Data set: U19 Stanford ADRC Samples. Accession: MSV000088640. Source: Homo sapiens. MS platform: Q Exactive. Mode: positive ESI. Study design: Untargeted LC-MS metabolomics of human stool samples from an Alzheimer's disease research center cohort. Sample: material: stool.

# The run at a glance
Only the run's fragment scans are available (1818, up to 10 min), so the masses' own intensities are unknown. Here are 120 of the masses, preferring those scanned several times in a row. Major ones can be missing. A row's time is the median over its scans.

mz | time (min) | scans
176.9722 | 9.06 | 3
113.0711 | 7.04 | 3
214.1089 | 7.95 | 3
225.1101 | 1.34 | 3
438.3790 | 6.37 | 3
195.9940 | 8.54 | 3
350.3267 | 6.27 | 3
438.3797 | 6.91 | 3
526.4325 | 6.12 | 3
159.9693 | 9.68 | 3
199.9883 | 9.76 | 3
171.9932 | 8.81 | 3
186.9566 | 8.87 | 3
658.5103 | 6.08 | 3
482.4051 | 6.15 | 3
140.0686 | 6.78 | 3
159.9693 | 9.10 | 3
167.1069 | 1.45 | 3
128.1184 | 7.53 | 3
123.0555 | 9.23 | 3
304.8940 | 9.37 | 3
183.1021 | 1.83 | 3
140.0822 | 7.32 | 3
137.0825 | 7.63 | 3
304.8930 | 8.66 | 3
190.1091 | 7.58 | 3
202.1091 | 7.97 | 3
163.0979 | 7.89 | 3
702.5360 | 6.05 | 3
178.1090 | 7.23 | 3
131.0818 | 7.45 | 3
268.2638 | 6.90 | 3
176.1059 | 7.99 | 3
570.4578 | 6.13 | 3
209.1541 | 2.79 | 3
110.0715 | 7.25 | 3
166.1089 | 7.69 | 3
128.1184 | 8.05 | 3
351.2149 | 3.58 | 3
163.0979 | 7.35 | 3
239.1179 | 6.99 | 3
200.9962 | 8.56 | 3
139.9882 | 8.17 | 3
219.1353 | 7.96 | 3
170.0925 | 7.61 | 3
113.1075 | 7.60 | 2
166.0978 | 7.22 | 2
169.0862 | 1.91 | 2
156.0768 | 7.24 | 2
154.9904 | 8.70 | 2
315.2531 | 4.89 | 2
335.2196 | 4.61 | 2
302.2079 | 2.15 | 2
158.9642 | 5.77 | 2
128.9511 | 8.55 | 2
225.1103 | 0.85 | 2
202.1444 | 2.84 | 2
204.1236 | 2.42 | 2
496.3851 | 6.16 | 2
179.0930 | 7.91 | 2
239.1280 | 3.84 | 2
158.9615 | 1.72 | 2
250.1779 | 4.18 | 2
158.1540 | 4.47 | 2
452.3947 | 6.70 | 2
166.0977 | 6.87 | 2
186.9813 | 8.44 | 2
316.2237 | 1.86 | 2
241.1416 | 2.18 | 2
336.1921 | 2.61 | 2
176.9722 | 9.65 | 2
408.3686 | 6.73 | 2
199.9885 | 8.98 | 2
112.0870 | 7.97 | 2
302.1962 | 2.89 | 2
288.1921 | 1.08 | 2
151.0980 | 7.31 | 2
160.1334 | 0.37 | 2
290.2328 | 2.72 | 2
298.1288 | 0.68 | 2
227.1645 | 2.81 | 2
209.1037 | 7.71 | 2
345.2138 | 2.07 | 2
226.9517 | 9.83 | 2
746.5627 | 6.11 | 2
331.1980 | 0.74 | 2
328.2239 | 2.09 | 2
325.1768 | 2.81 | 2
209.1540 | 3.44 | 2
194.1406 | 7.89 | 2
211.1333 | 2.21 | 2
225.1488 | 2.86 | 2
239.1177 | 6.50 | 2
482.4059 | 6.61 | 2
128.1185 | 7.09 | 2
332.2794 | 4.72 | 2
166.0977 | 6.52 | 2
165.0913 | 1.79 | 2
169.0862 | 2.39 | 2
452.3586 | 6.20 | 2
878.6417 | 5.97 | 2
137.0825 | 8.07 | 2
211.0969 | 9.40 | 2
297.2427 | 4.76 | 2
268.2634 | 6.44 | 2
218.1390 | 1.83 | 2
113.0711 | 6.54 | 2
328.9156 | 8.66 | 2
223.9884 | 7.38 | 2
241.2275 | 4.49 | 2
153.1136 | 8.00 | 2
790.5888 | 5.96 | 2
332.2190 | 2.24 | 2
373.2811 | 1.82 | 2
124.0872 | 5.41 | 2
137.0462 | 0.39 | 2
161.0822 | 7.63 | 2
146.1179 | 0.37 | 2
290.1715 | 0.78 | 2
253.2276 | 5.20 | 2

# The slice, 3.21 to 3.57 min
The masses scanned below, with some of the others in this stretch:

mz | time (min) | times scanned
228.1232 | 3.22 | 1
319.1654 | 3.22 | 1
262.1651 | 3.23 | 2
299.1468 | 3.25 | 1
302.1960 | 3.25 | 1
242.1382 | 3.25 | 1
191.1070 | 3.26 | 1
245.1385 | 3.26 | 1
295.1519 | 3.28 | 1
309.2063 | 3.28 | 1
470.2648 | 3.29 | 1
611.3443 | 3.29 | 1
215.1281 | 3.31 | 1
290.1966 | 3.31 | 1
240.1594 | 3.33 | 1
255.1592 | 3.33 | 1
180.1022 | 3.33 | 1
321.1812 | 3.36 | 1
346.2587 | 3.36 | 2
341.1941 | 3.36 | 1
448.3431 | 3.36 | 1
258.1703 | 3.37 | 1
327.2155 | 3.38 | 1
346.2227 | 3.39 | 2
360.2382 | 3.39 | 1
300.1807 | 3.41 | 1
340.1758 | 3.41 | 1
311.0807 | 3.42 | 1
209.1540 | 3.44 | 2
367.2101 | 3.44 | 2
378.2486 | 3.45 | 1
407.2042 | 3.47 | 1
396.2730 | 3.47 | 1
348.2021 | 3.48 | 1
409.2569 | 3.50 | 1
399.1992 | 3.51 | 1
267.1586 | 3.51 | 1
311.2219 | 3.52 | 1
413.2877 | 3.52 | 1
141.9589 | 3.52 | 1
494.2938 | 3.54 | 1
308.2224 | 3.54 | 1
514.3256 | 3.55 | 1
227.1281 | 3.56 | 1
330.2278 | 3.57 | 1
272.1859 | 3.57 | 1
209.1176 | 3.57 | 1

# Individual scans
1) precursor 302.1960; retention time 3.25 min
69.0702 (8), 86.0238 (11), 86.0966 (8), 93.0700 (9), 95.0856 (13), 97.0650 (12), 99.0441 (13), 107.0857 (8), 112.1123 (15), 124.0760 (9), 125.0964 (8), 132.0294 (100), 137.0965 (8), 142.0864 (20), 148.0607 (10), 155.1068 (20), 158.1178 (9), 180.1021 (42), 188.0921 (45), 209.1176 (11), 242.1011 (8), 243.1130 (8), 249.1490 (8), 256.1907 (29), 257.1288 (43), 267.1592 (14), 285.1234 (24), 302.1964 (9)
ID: Likely formula C15H27NO5 ([M+H]+, ion C15H28NO5+). Class: Carboxylic acids and derivatives.
Annotated peaks: 302.1964: C15H28NO5+ precursor; 267.1592: C15H23O4+ (H2O + NH3 lost); 256.1907: C14H26NO3+ (CH2O2 lost); 249.1490: C15H21O3+ (2 H2O + NH3 lost); 209.1176: C12H17O3+; 188.0921: C8H14NO4+ (C7H14O lost); 158.1178: C8H16NO2+ (C7H12O3 lost); 155.1068: C9H15O2+ (C6H13NO3 lost); 148.0607: C5H10NO4+ (C10H18O lost); 142.0864: C7H12NO2+ (C8H16O3 lost); 137.0965: C9H13O+ (C6H15NO4 lost); 132.0294: C4H6NO4+ (C11H22O lost); 125.0964: C8H13O+ (C7H15NO4 lost); 124.0760: C7H10NO+ (C8H18O4 lost); 112.1123: C7H14N+ (C8H14O5 lost); 107.0857: C8H11+ (C7H17NO5 lost); 99.0441: C5H7O2+; 97.0650: C6H9O+; 95.0856: C7H11+; 93.0700: C7H9+; 86.0966: C5H12N+; 86.0238: C3H4NO2+; 69.0702: C5H9+

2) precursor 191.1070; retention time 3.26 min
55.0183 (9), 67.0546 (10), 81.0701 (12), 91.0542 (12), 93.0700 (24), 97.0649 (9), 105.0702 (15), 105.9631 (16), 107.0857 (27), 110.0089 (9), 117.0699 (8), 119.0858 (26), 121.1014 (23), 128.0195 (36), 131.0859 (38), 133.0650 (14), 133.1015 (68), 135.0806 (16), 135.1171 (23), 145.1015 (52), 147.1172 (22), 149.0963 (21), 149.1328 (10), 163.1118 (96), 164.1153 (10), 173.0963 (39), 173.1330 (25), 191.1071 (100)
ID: Composition C12H15O2+; not identified further.
Annotated peaks: 191.1071: C12H15O2+ precursor; 173.0963: C12H13O+ (H2O lost); 163.1118: C11H15O+ (CO lost); 149.0963: C10H13O+ (C2H2O lost); 147.1172: C11H15+ (CO2 lost); 145.1015: C11H13+ (CH2O2 lost); 135.1171: C10H15+ (C2O2 lost); 135.0806: C9H11O+ (C3H4O lost); 133.1015: C10H13+ (C2H2O2 lost); 133.0650: C9H9O+ (C3H6O lost); 131.0859: C10H11+ (C2H4O2 lost); 121.1014: C9H13+ (C3H2O2 lost); 119.0858: C9H11+ (C3H4O2 lost); 117.0699: C9H9+ (C3H6O2 lost); 107.0857: C8H11+ (C4H4O2 lost); 105.0702: C8H9+ (C4H6O2 lost); 97.0649: C6H9O+ (C6H6O lost); 93.0700: C7H9+ (C5H6O2 lost); 91.0542: C7H7+ (C5H8O2 lost); 81.0701: C6H9+ (C6H6O2 lost); 67.0546: C5H7+ (C7H8O2 lost); 55.0183: C3H3O+ (C9H12O lost)

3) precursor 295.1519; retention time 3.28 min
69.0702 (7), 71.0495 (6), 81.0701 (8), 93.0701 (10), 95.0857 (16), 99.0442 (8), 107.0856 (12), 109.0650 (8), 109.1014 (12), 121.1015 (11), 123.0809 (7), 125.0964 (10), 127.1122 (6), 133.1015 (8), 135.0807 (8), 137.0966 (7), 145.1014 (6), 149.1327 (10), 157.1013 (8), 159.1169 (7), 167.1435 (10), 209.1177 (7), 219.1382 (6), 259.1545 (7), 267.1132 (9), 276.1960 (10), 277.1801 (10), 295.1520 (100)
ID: Composition C14H24NaO5+; not identified further. Another ion of the same compound would help confirm this.
Annotated peaks: 295.1520: C14H24NaO5+ precursor; 259.1545: C13H23O5+ (CHNa lost); 219.1382: C14H19O2+; 209.1177: C12H17O3+; 167.1435: C11H19O+ (C3H5NaO4 lost); 159.1169: C12H15+; 157.1013: C12H13+; 149.1327: C11H17+ (C3H7NaO5 lost); 145.1014: C11H13+; 137.0966: C9H13O+ (C5H11NaO4 lost); 135.0807: C9H11O+; 133.1015: C10H13+; 127.1122: C8H15O+ (C6H9NaO4 lost); 125.0964: C8H13O+ (C6H11NaO4 lost); 123.0809: C8H11O+ (C6H13NaO4 lost); 121.1015: C9H13+ (C5H11NaO5 lost); 109.1014: C8H13+ (C6H11NaO5 lost); 109.0650: C7H9O+ (C7H15NaO4 lost); 107.0856: C8H11+ (C6H13NaO5 lost); 99.0442: C5H7O2+ (C9H17NaO3 lost); 95.0857: C7H11+; 93.0701: C7H9+; 81.0701: C6H9+; 71.0495: C4H7O+; 69.0702: C5H9+

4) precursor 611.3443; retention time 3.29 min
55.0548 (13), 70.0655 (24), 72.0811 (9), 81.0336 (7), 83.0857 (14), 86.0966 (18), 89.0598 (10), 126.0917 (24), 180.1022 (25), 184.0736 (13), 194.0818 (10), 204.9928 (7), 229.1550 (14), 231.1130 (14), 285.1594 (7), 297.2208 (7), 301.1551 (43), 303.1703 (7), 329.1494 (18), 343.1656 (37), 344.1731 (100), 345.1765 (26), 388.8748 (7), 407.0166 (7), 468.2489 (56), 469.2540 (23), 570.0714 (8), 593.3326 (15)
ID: Likely formula C33H46N4O7 ([M+H]+, ion C33H47N4O7+). Class: Tetrapyrroles and derivatives.
Annotated peaks: 593.3326: C33H45N4O6+ (H2O lost); 468.2489: C26H34N3O5+ (C7H13NO2 lost); 344.1731: C19H24N2O4+•; 343.1656: C19H23N2O4+; 329.1494: C18H21N2O4+; 303.1703: C17H23N2O3+; 301.1551: C17H21N2O3+; 285.1594: C17H21N2O2+; 231.1130: C13H15N2O2+; 229.1550: C11H21N2O3+; 194.0818: C10H12NO3+; 180.1022: C10H14NO2+; 126.0917: C7H12NO+; 86.0966: C5H12N+; 83.0857: C6H11+; 81.0336: C5H5O+; 72.0811: C4H10N+; 70.0655: C4H8N+; 55.0548: C4H7+

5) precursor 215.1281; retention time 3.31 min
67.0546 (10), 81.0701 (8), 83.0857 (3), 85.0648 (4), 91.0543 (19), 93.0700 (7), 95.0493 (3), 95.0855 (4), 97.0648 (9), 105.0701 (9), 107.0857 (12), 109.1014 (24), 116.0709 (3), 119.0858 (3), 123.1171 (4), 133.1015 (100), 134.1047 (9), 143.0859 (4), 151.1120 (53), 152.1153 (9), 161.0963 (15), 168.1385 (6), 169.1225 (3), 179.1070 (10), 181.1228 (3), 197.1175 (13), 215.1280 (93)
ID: Composition C11H19O4+; not identified further.
Annotated peaks: 215.1280: C11H19O4+ precursor; 197.1175: C11H17O3+ (H2O lost); 179.1070: C11H15O2+ (2 H2O lost); 161.0963: C11H13O+ (3 H2O lost); 151.1120: C10H15O+ (CH2O2 + H2O lost); 143.0859: C11H11+; 133.1015: C10H13+; 123.1171: C9H15+ (C2H4O4 lost); 109.1014: C8H13+ (C3H6O4 lost); 107.0857: C8H11+ (C3H8O4 lost); 105.0701: C8H9+; 97.0648: C6H9O+ (C5H10O3 lost); 95.0855: C7H11+ (C4H8O4 lost); 93.0700: C7H9+ (C4H10O4 lost); 91.0543: C7H7+; 85.0648: C5H9O+ (C6H10O3 lost); 81.0701: C6H9+ (C5H10O4 lost); 67.0546: C5H7+ (C6H12O4 lost)

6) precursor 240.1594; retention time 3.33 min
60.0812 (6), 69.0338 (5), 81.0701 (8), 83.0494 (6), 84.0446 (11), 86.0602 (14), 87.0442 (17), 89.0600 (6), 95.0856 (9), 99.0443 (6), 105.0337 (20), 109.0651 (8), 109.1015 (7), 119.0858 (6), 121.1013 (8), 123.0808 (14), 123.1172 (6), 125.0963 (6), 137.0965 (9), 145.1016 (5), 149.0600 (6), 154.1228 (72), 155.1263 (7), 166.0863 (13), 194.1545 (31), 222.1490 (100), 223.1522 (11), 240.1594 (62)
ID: Composition C13H22NO3+; not identified further.
Annotated peaks: 240.1594: C13H22NO3+ precursor; 222.1490: C13H20NO2+ (H2O lost); 194.1545: C12H20NO+ (CH2O2 lost); 166.0863: C9H12NO2+ (C4H10O lost); 154.1228: C9H16NO+ (C4H6O2 lost); 145.1016: C11H13+; 137.0965: C9H13O+ (C4H9NO2 lost); 125.0963: C8H13O+ (C5H9NO2 lost); 123.1172: C9H15+ (C4H7NO3 lost); 123.0808: C8H11O+ (C5H11NO2 lost); 121.1013: C9H13+ (C4H9NO3 lost); 119.0858: C9H11+ (C4H11NO3 lost); 109.1015: C8H13+ (C5H9NO3 lost); 109.0651: C7H9O+ (C6H13NO2 lost); 105.0337: C7H5O+; 99.0443: C5H7O2+ (C8H15NO lost); 95.0856: C7H11+ (C6H11NO3 lost); 87.0442: C4H7O2+ (C9H15NO lost); 86.0602: C4H8NO+ (C9H14O2 lost); 84.0446: C4H6NO+ (C9H16O2 lost); 83.0494: C5H7O+ (C8H15NO2 lost); 81.0701: C6H9+ (C7H13NO3 lost); 69.0338: C4H5O+ (C9H17NO2 lost); 60.0812: C3H10N+ (C10H12O3 lost)

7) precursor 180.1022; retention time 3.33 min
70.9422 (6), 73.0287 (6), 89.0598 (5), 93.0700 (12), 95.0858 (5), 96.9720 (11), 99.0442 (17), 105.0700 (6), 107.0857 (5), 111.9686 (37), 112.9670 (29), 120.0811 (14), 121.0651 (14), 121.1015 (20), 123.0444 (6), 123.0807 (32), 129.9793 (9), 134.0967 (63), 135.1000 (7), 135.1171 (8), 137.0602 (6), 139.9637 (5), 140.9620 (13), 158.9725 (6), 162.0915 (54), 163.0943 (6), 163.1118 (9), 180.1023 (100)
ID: Composition C10H14NO2+; not identified further. Possibly formed in the source.
Annotated peaks: 180.1023: C10H14NO2+ precursor; 162.0915: C10H12NO+ (H2O lost); 137.0602: C8H9O2+ (C2H5N lost); 134.0967: C9H12N+ (CH2O2 lost); 123.0807: C8H11O+ (C2H3NO lost); 123.0444: C7H7O2+ (C3H7N lost); 121.1015: C9H13+ (CHNO2 lost); 121.0651: C8H9O+ (C2H5NO lost); 120.0811: C8H10N+ (C2H4O2 lost); 107.0857: C8H11+ (C2H3NO2 lost); 105.0700: C8H9+ (C2H5NO2 lost); 99.0442: C5H7O2+ (C5H7N lost); 95.0858: C7H11+ (C3H3NO2 lost); 93.0700: C7H9+ (C3H5NO2 lost); 73.0287: C3H5O2+ (C7H9N lost)

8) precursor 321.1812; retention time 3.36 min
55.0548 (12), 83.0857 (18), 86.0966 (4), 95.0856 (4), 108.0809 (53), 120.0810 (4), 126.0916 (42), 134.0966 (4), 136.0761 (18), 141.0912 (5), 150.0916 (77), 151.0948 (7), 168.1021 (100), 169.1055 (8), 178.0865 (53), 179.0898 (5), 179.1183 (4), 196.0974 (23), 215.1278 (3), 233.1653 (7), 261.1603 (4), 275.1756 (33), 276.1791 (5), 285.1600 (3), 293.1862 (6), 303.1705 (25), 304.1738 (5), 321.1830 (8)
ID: Composition C17H25N2O4+; not identified further.
Annotated peaks: 321.1830: C17H25N2O4+ precursor; 303.1705: C17H23N2O3+ (H2O lost); 293.1862: C16H25N2O3+ (CO lost); 275.1756: C16H23N2O2+ (CH2O2 lost); 233.1653: C14H21N2O+ (C3H4O3 lost); 196.0974: C10H14NO3+ (C7H11NO lost); 179.1183: C10H15N2O+ (C7H10O3 lost); 178.0865: C10H12NO2+ (C7H13NO2 lost); 168.1021: C9H14NO2+ (C8H11NO2 lost); 150.0916: C9H12NO+ (C8H13NO3 lost); 141.0912: C8H13O2+ (C9H12N2O2 lost); 136.0761: C8H10NO+ (C9H15NO3 lost); 126.0916: C7H12NO+ (C10H13NO3 lost); 108.0809: C7H10N+; 86.0966: C5H12N+; 83.0857: C6H11+; 55.0548: C4H7+

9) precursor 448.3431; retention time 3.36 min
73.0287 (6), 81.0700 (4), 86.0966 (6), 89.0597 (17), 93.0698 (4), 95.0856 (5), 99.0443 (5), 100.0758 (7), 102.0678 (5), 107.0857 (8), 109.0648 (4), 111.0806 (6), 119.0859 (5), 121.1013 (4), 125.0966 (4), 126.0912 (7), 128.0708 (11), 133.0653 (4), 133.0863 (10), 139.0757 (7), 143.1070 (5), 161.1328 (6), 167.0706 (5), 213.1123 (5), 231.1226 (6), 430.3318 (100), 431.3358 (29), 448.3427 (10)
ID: Composition C27H46NO4+; not identified further.
Annotated peaks: 448.3427: C27H46NO4+ precursor; 430.3318: C27H44NO3+ (H2O lost); 213.1123: C11H17O4+; 167.0706: C9H11O3+; 161.1328: C12H17+; 143.1070: C8H15O2+; 139.0757: C8H11O2+; 133.0653: C9H9O+; 128.0708: C6H10NO2+; 126.0912: C7H12NO+; 125.0966: C8H13O+; 121.1013: C9H13+; 119.0859: C9H11+; 111.0806: C7H11O+; 109.0648: C7H9O+; 107.0857: C8H11+; 100.0758: C5H10NO+; 99.0443: C5H7O2+; 95.0856: C7H11+; 93.0698: C7H9+; 86.0966: C5H12N+; 81.0700: C6H9+; 73.0287: C3H5O2+

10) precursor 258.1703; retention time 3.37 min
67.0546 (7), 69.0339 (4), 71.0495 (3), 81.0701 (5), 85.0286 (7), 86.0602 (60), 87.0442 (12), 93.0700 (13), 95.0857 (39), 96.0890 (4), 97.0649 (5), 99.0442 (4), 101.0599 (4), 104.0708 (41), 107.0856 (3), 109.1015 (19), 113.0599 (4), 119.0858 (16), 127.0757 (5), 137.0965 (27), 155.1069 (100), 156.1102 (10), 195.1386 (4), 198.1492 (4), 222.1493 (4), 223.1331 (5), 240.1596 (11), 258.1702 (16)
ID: Composition C13H24NO4+; not identified further.
Annotated peaks: 258.1702: C13H24NO4+ precursor; 240.1596: C13H22NO3+ (H2O lost); 223.1331: C13H19O3+ (H2O + NH3 lost); 222.1493: C13H20NO2+ (2 H2O lost); 155.1069: C9H15O2+ (C4H9NO2 lost); 137.0965: C9H13O+ (C4H11NO3 lost); 127.0757: C7H11O2+ (C6H13NO2 lost); 119.0858: C9H11+; 109.1015: C8H13+ (C5H11NO4 lost); 104.0708: C4H10NO2+ (C9H14O2 lost); 99.0442: C5H7O2+ (C8H17NO2 lost); 97.0649: C6H9O+ (C7H15NO3 lost); 95.0857: C7H11+ (C6H13NO4 lost); 93.0700: C7H9+ (C6H15NO4 lost); 87.0442: C4H7O2+ (C9H17NO2 lost); 86.0602: C4H8NO+ (C9H16O3 lost); 85.0286: C4H5O2+ (C9H19NO2 lost); 81.0701: C6H9+ (C7H15NO4 lost); 67.0546: C5H7+ (C8H17NO4 lost)

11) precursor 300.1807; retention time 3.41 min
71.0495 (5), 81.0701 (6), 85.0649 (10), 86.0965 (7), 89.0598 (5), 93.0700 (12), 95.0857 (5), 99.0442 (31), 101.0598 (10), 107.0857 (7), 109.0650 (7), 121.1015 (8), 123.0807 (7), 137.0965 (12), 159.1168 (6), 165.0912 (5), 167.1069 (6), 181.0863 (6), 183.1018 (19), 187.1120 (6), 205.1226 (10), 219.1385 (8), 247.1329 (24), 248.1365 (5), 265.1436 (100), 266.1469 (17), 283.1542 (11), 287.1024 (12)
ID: Composition C15H26NO5+; not identified further.
Annotated peaks: 283.1542: C15H23O5+ (NH3 lost); 265.1436: C15H21O4+ (H2O + NH3 lost); 247.1329: C15H19O3+ (2 H2O + NH3 lost); 219.1385: C14H19O2+; 205.1226: C13H17O2+; 187.1120: C13H15O+; 183.1018: C10H15O3+ (C5H11NO2 lost); 181.0863: C10H13O3+ (C5H13NO2 lost); 167.1069: C10H15O2+ (C5H11NO3 lost); 165.0912: C10H13O2+ (C5H13NO3 lost); 159.1168: C12H15+; 137.0965: C9H13O+ (C6H13NO4 lost); 123.0807: C8H11O+ (C7H15NO4 lost); 121.1015: C9H13+ (C6H13NO5 lost); 109.0650: C7H9O+ (C8H17NO4 lost); 107.0857: C8H11+ (C7H15NO5 lost); 101.0598: C5H9O2+ (C10H17NO3 lost); 99.0442: C5H7O2+; 95.0857: C7H11+; 93.0700: C7H9+; 89.0598: C4H9O2+; 85.0649: C5H9O+; 81.0701: C6H9+; 71.0495: C4H7O+

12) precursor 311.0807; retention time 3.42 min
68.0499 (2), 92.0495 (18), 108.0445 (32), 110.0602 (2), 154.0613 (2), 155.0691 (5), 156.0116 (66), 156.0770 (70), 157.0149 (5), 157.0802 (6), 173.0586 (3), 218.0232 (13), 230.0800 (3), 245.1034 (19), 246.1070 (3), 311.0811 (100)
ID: Neutral formula C12H14N4O4S ([M+H]+); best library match Sulfadimethoxine, SMILES COc1cc(NS(=O)(=O)c2ccc(N)cc2)nc(OC)n1. Ambiguous: Sulfadoxine (COc1ncnc(NS(=O)(=O)c2ccc(N)cc2)c1OC) fits too. Class: Benzene and substituted derivatives.
Annotated peaks: 311.0811: C12H15N4O4S+ precursor; 245.1034: C12H13N4O2+ (H2O2S lost); 218.0232: C6H8N3O4S+ (C6H7N lost); 156.0770: C6H10N3O2+ (C6H5NO2S lost); 156.0116: C6H6NO2S+ (C6H9N3O2 lost); 154.0613: C6H8N3O2+ (C6H7NO2S lost); 110.0602: C6H8NO+; 108.0445: C6H6NO+; 92.0495: C6H6N+

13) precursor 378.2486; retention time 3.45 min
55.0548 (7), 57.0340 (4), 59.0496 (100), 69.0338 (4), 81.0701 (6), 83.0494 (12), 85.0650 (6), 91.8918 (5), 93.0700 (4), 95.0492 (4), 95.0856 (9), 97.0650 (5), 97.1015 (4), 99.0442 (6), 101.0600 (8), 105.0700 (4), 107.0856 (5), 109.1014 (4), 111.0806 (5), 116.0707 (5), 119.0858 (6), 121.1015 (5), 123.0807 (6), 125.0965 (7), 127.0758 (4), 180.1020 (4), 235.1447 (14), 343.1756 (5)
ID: Likely formula C18H32O7 ([M+NH4]+, ion C18H36NO7+).
Annotated peaks: 180.1020: C10H14NO2+; 127.0758: C7H11O2+; 125.0965: C8H13O+; 123.0807: C8H11O+; 121.1015: C9H13+; 119.0858: C9H11+; 111.0806: C7H11O+; 109.1014: C8H13+; 107.0856: C8H11+; 101.0600: C5H9O2+; 99.0442: C5H7O2+; 97.0650: C6H9O+; 95.0856: C7H11+; 85.0650: C5H9O+; 83.0494: C5H7O+; 81.0701: C6H9+; 59.0496: C3H7O+; 57.0340: C3H5O+; 55.0548: C4H7+

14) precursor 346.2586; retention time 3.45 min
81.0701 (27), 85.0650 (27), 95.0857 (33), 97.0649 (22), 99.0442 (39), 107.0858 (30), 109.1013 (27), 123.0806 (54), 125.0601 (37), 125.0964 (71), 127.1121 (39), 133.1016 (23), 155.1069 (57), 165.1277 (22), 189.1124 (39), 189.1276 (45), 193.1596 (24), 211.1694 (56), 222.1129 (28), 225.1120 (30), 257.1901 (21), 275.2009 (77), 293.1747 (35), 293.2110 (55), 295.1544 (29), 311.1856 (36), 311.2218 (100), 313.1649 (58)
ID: Likely formula C18H32O5 ([M+NH4]+, ion C18H36NO5+).
Annotated peaks: 311.2218: C18H31O4+ (H2O + NH3 lost); 293.2110: C18H29O3+ (2 H2O + NH3 lost); 275.2009: C18H27O2+; 257.1901: C18H25O+; 211.1694: C13H23O2+ (C5H13NO3 lost); 189.1276: C13H17O+; 189.1124: C9H17O4+ (C9H19NO lost); 165.1277: C11H17O+; 155.1069: C9H15O2+ (C9H21NO3 lost); 133.1016: C10H13+; 127.1121: C8H15O+; 125.0964: C8H13O+; 125.0601: C7H9O2+; 123.0806: C8H11O+; 109.1013: C8H13+; 107.0858: C8H11+; 99.0442: C5H7O2+; 97.0649: C6H9O+; 95.0857: C7H11+; 85.0650: C5H9O+; 81.0701: C6H9+

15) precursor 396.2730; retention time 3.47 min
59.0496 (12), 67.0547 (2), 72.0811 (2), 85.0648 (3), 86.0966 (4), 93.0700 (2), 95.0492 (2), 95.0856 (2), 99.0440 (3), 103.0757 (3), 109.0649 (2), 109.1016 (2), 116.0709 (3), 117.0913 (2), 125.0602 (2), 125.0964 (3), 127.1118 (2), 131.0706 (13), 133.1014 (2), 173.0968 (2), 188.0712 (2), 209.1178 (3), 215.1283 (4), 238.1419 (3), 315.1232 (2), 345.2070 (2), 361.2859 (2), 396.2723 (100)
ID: Ion formula probably C20H39NNaO5+. Another ion of the same compound would help confirm this.
Annotated peaks: 396.2723: C20H39NNaO5+ precursor; 238.1419: C11H21NNaO3+ (C9H18O2 lost); 215.1283: C11H19O4+ (C9H20NNaO lost); 209.1178: C12H17O3+; 173.0968: C12H13O+; 133.1014: C10H13+; 131.0706: C6H11O3+; 127.1118: C8H15O+; 125.0964: C8H13O+; 125.0602: C7H9O2+; 117.0913: C6H13O2+; 116.0709: C5H10NO2+; 109.1016: C8H13+; 109.0649: C7H9O+; 103.0757: C5H11O2+; 99.0440: C5H7O2+; 95.0856: C7H11+; 95.0492: C6H7O+; 93.0700: C7H9+; 86.0966: C5H12N+; 85.0648: C5H9O+; 72.0811: C4H10N+; 67.0547: C5H7+; 59.0496: C3H7O+

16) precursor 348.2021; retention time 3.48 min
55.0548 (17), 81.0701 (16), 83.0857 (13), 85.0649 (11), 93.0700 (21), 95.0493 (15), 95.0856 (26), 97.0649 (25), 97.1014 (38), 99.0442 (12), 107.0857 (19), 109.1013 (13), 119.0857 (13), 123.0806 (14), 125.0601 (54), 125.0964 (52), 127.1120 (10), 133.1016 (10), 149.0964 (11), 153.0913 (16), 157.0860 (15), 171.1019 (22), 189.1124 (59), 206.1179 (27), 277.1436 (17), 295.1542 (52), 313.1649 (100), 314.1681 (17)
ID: Ion formula probably C16H30NO7+.
Annotated peaks: 313.1649: C16H25O6+ (H2O + NH3 lost); 295.1542: C16H23O5+ (2 H2O + NH3 lost); 277.1436: C16H21O4+; 189.1124: C9H17O4+ (C7H13NO3 lost); 171.1019: C9H15O3+ (C7H15NO4 lost); 157.0860: C8H13O3+ (C8H17NO4 lost); 153.0913: C9H13O2+ (C7H17NO5 lost); 149.0964: C10H13O+; 133.1016: C10H13+; 127.1120: C8H15O+; 125.0964: C8H13O+; 125.0601: C7H9O2+; 123.0806: C8H11O+; 119.0857: C9H11+; 109.1013: C8H13+; 107.0857: C8H11+; 99.0442: C5H7O2+; 97.1014: C7H13+; 97.0649: C6H9O+; 95.0856: C7H11+; 95.0493: C6H7O+; 93.0700: C7H9+; 85.0649: C5H9O+; 83.0857: C6H11+; 81.0701: C6H9+; 55.0548: C4H7+

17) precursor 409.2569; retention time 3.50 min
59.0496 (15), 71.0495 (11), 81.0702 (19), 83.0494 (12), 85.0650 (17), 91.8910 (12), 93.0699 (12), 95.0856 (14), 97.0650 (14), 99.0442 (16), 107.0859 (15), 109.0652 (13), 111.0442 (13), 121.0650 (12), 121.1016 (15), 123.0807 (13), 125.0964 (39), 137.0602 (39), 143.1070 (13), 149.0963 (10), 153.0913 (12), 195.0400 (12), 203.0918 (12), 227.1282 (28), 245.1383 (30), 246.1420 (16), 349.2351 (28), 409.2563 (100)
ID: Mass differences fit C2H4O2 to 349.2351. Low-mass fragments fit 149.0963 C10H13O+, 143.1070 C8H15O2+, 137.0602 C8H9O2+, 125.0964 C8H13O+, 123.0807 C8H11O+, 121.1016 C9H13+, 121.0650 C8H9O+, 111.0442 C6H7O2+, 109.0652 C7H9O+, 107.0859 C8H11+, 99.0442 C5H7O2+, 97.0650 C6H9O+, 95.0856 C7H11+, 93.0699 C7H9+, 85.0650 C5H9O+, 83.0494 C5H7O+, 81.0702 C6H9+, 71.0495 C4H7O+, 59.0496 C3H7O+.

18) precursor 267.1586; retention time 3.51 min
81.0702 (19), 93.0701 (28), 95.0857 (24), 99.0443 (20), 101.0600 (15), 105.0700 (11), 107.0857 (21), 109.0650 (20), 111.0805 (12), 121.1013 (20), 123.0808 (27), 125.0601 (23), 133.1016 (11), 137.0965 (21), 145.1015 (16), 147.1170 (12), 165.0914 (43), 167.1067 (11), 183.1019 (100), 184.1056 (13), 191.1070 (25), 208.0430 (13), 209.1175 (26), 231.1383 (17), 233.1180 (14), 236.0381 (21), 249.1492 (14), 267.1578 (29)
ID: Composition C15H23O4+; not identified further.
Annotated peaks: 267.1578: C15H23O4+ precursor; 249.1492: C15H21O3+ (H2O lost); 233.1180: C14H17O3+; 231.1383: C15H19O2+ (2 H2O lost); 209.1175: C12H17O3+ (C3H6O lost); 191.1070: C12H15O2+ (C3H8O2 lost); 183.1019: C10H15O3+ (C5H8O lost); 167.1067: C10H15O2+ (C5H8O2 lost); 165.0914: C10H13O2+ (C5H10O2 lost); 147.1170: C11H15+ (C4H8O4 lost); 145.1015: C11H13+ (C4H10O4 lost); 137.0965: C9H13O+ (C6H10O3 lost); 133.1016: C10H13+ (C5H10O4 lost); 125.0601: C7H9O2+ (C8H14O2 lost); 123.0808: C8H11O+ (C7H12O3 lost); 121.1013: C9H13+ (C6H10O4 lost); 111.0805: C7H11O+ (C8H12O3 lost); 109.0650: C7H9O+ (C8H14O3 lost); 107.0857: C8H11+ (C7H12O4 lost); 105.0700: C8H9+ (C7H14O4 lost); 101.0600: C5H9O2+ (C10H14O2 lost); 99.0443: C5H7O2+ (C10H16O2 lost); 95.0857: C7H11+ (C8H12O4 lost); 93.0701: C7H9+ (C8H14O4 lost); 81.0702: C6H9+ (C9H14O4 lost)

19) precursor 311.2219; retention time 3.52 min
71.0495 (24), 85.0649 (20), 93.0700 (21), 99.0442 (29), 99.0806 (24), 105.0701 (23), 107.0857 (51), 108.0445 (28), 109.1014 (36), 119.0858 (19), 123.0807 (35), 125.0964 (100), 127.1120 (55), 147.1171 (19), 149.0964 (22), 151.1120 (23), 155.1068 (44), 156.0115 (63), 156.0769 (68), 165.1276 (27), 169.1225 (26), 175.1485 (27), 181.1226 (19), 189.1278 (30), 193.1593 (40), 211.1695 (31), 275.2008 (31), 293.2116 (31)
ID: Composition C18H31O4+; not identified further.
Annotated peaks: 293.2116: C18H29O3+ (H2O lost); 275.2008: C18H27O2+ (2 H2O lost); 211.1695: C13H23O2+ (C5H8O2 lost); 193.1593: C13H21O+ (C5H10O3 lost); 181.1226: C11H17O2+ (C7H14O2 lost); 175.1485: C13H19+ (C5H12O4 lost); 169.1225: C10H17O2+ (C8H14O2 lost); 165.1276: C11H17O+ (C7H14O3 lost); 155.1068: C9H15O2+ (C9H16O2 lost); 151.1120: C10H15O+ (C8H16O3 lost); 149.0964: C10H13O+ (C8H18O3 lost); 147.1171: C11H15+ (C7H16O4 lost); 127.1120: C8H15O+ (C10H16O3 lost); 125.0964: C8H13O+ (C10H18O3 lost); 123.0807: C8H11O+ (C10H20O3 lost); 119.0858: C9H11+ (C9H20O4 lost); 109.1014: C8H13+; 107.0857: C8H11+; 105.0701: C8H9+; 99.0806: C6H11O+; 99.0442: C5H7O2+; 93.0700: C7H9+; 85.0649: C5H9O+; 71.0495: C4H7O+

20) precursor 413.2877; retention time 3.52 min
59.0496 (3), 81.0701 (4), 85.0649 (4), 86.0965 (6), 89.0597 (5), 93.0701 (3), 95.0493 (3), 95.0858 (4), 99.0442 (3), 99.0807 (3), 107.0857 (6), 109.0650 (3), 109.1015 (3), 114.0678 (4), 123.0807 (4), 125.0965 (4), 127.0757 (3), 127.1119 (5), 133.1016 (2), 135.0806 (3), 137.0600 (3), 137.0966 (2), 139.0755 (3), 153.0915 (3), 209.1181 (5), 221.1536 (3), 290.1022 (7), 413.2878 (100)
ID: Low-mass fragments fit 153.0915 C9H13O2+, 137.0966 C9H13O+, 135.0806 C9H11O+, 133.1016 C10H13+, 127.1119 C8H15O+, 127.0757 C7H11O2+, 125.0965 C8H13O+, 123.0807 C8H11O+, 109.1015 C8H13+, 109.0650 C7H9O+, 107.0857 C8H11+, 99.0807 C6H11O+, 99.0442 C5H7O2+, 95.0858 C7H11+, 95.0493 C6H7O+, 93.0701 C7H9+, 89.0597 C4H9O2+, 86.0965 C5H12N+, 85.0649 C5H9O+, 81.0701 C6H9+, 59.0496 C3H7O+. Commonly read as 89.0597 (polyethylene glycol unit), 86.0965 (leucine or isoleucine immonium), though other structures fit.

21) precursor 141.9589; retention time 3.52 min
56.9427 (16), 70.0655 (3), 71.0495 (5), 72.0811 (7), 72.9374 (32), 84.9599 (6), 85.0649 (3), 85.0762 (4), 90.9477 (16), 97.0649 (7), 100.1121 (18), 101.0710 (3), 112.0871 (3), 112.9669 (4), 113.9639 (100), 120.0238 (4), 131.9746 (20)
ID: Reads as inorganic or metal-containing ion.

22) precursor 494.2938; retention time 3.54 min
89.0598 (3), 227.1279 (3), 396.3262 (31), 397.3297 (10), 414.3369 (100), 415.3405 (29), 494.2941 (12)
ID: Likely formula C27H43NO5S ([M+H]+, ion C27H44NO5S+).
Annotated peaks: 494.2941: C27H44NO5S+ precursor; 414.3369: C27H44NO2+ (SO3 lost); 396.3262: C27H42NO+ (H2O4S lost)

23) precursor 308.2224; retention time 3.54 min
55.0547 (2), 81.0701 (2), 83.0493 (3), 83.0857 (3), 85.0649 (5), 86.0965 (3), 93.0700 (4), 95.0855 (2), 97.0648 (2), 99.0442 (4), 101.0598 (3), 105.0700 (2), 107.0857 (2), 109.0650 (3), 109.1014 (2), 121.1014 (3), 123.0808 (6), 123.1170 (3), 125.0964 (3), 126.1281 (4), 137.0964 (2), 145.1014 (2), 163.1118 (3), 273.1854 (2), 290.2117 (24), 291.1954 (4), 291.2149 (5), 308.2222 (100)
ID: Composition C18H30NO3+; not identified further.
Annotated peaks: 308.2222: C18H30NO3+ precursor; 291.1954: C18H27O3+ (NH3 lost); 290.2117: C18H28NO2+ (H2O lost); 273.1854: C18H25O2+ (H2O + NH3 lost); 163.1118: C11H15O+ (C7H15NO2 lost); 145.1014: C11H13+ (C7H17NO3 lost); 137.0964: C9H13O+ (C9H17NO2 lost); 126.1281: C8H16N+ (C10H14O3 lost); 125.0964: C8H13O+ (C10H17NO2 lost); 123.1170: C9H15+ (C9H15NO3 lost); 123.0808: C8H11O+ (C10H19NO2 lost); 121.1014: C9H13+ (C9H17NO3 lost); 109.1014: C8H13+ (C10H17NO3 lost); 109.0650: C7H9O+ (C11H21NO2 lost); 107.0857: C8H11+; 105.0700: C8H9+; 101.0598: C5H9O2+; 99.0442: C5H7O2+; 97.0648: C6H9O+; 95.0855: C7H11+; 93.0700: C7H9+; 86.0965: C5H12N+; 85.0649: C5H9O+; 83.0857: C6H11+; 83.0493: C5H7O+; 81.0701: C6H9+; 55.0547: C4H7+

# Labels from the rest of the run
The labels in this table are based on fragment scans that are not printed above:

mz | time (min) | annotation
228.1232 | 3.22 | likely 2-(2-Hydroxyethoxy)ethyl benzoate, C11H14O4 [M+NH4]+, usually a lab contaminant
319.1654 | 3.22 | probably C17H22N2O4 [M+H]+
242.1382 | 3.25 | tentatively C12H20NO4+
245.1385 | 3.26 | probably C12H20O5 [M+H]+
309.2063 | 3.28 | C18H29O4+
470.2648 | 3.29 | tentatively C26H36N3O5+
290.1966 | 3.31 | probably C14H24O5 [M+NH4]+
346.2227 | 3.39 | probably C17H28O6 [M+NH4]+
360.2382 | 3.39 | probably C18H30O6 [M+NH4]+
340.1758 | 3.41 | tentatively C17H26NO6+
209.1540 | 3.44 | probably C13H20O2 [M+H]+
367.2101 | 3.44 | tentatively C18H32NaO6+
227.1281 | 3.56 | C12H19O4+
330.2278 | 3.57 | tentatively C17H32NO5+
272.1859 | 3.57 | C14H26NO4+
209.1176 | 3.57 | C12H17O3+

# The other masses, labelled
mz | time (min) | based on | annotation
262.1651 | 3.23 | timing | probably [M+NH4]+ of the molecule that gives 245.1385 (C12H20O5)
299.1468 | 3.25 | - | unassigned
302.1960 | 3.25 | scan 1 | probably C15H27NO5 [M+H]+
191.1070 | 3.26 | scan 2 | C12H15O2+
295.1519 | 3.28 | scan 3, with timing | probably [M+Na]+ of the molecule that gives 290.1966 (C14H24O5)
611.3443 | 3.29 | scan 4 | probably C33H46N4O7 [M+H]+
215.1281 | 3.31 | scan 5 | C11H19O4+
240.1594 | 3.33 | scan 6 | C13H22NO3+
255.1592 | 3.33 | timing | probably [M+H-H2O]+ of the molecule that gives 290.1966 (C14H24O5)
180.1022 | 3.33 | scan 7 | C10H14NO2+
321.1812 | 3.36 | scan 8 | C17H25N2O4+
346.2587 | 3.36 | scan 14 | probably C18H32O5 [M+NH4]+
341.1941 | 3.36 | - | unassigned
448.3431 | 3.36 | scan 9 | C27H46NO4+
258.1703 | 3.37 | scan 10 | C13H24NO4+
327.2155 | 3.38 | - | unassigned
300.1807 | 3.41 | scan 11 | C15H26NO5+
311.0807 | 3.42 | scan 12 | putatively Sulfadimethoxine or an isomer, C12H14N4O4S [M+H]+, often an added standard
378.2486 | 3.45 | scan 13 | probably C18H32O7 [M+NH4]+
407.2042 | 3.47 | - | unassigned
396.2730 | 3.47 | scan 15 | tentatively C20H39NNaO5+
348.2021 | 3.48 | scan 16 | tentatively C16H30NO7+
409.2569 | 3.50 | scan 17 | unassigned
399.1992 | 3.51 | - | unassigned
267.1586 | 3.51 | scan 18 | C15H23O4+
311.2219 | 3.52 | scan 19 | C18H31O4+
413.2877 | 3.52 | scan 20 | unassigned
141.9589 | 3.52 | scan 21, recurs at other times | probably an inorganic or metal-containing ion (perhaps background, or a peak's tail)
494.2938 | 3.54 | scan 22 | probably C27H43NO5S [M+H]+
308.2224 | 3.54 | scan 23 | C18H30NO3+
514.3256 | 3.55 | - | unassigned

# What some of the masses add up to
- At 3.26 min, 2 masses probably come from one molecule, C12H20O5: 245.1385 [M+H]+ and 262.1651 [M+NH4]+.
- At 3.31 min, 3 masses probably come from one molecule, C14H24O5: 290.1966 [M+NH4]+, 295.1519 [M+Na]+ and 255.1592 [M+H-H2O]+.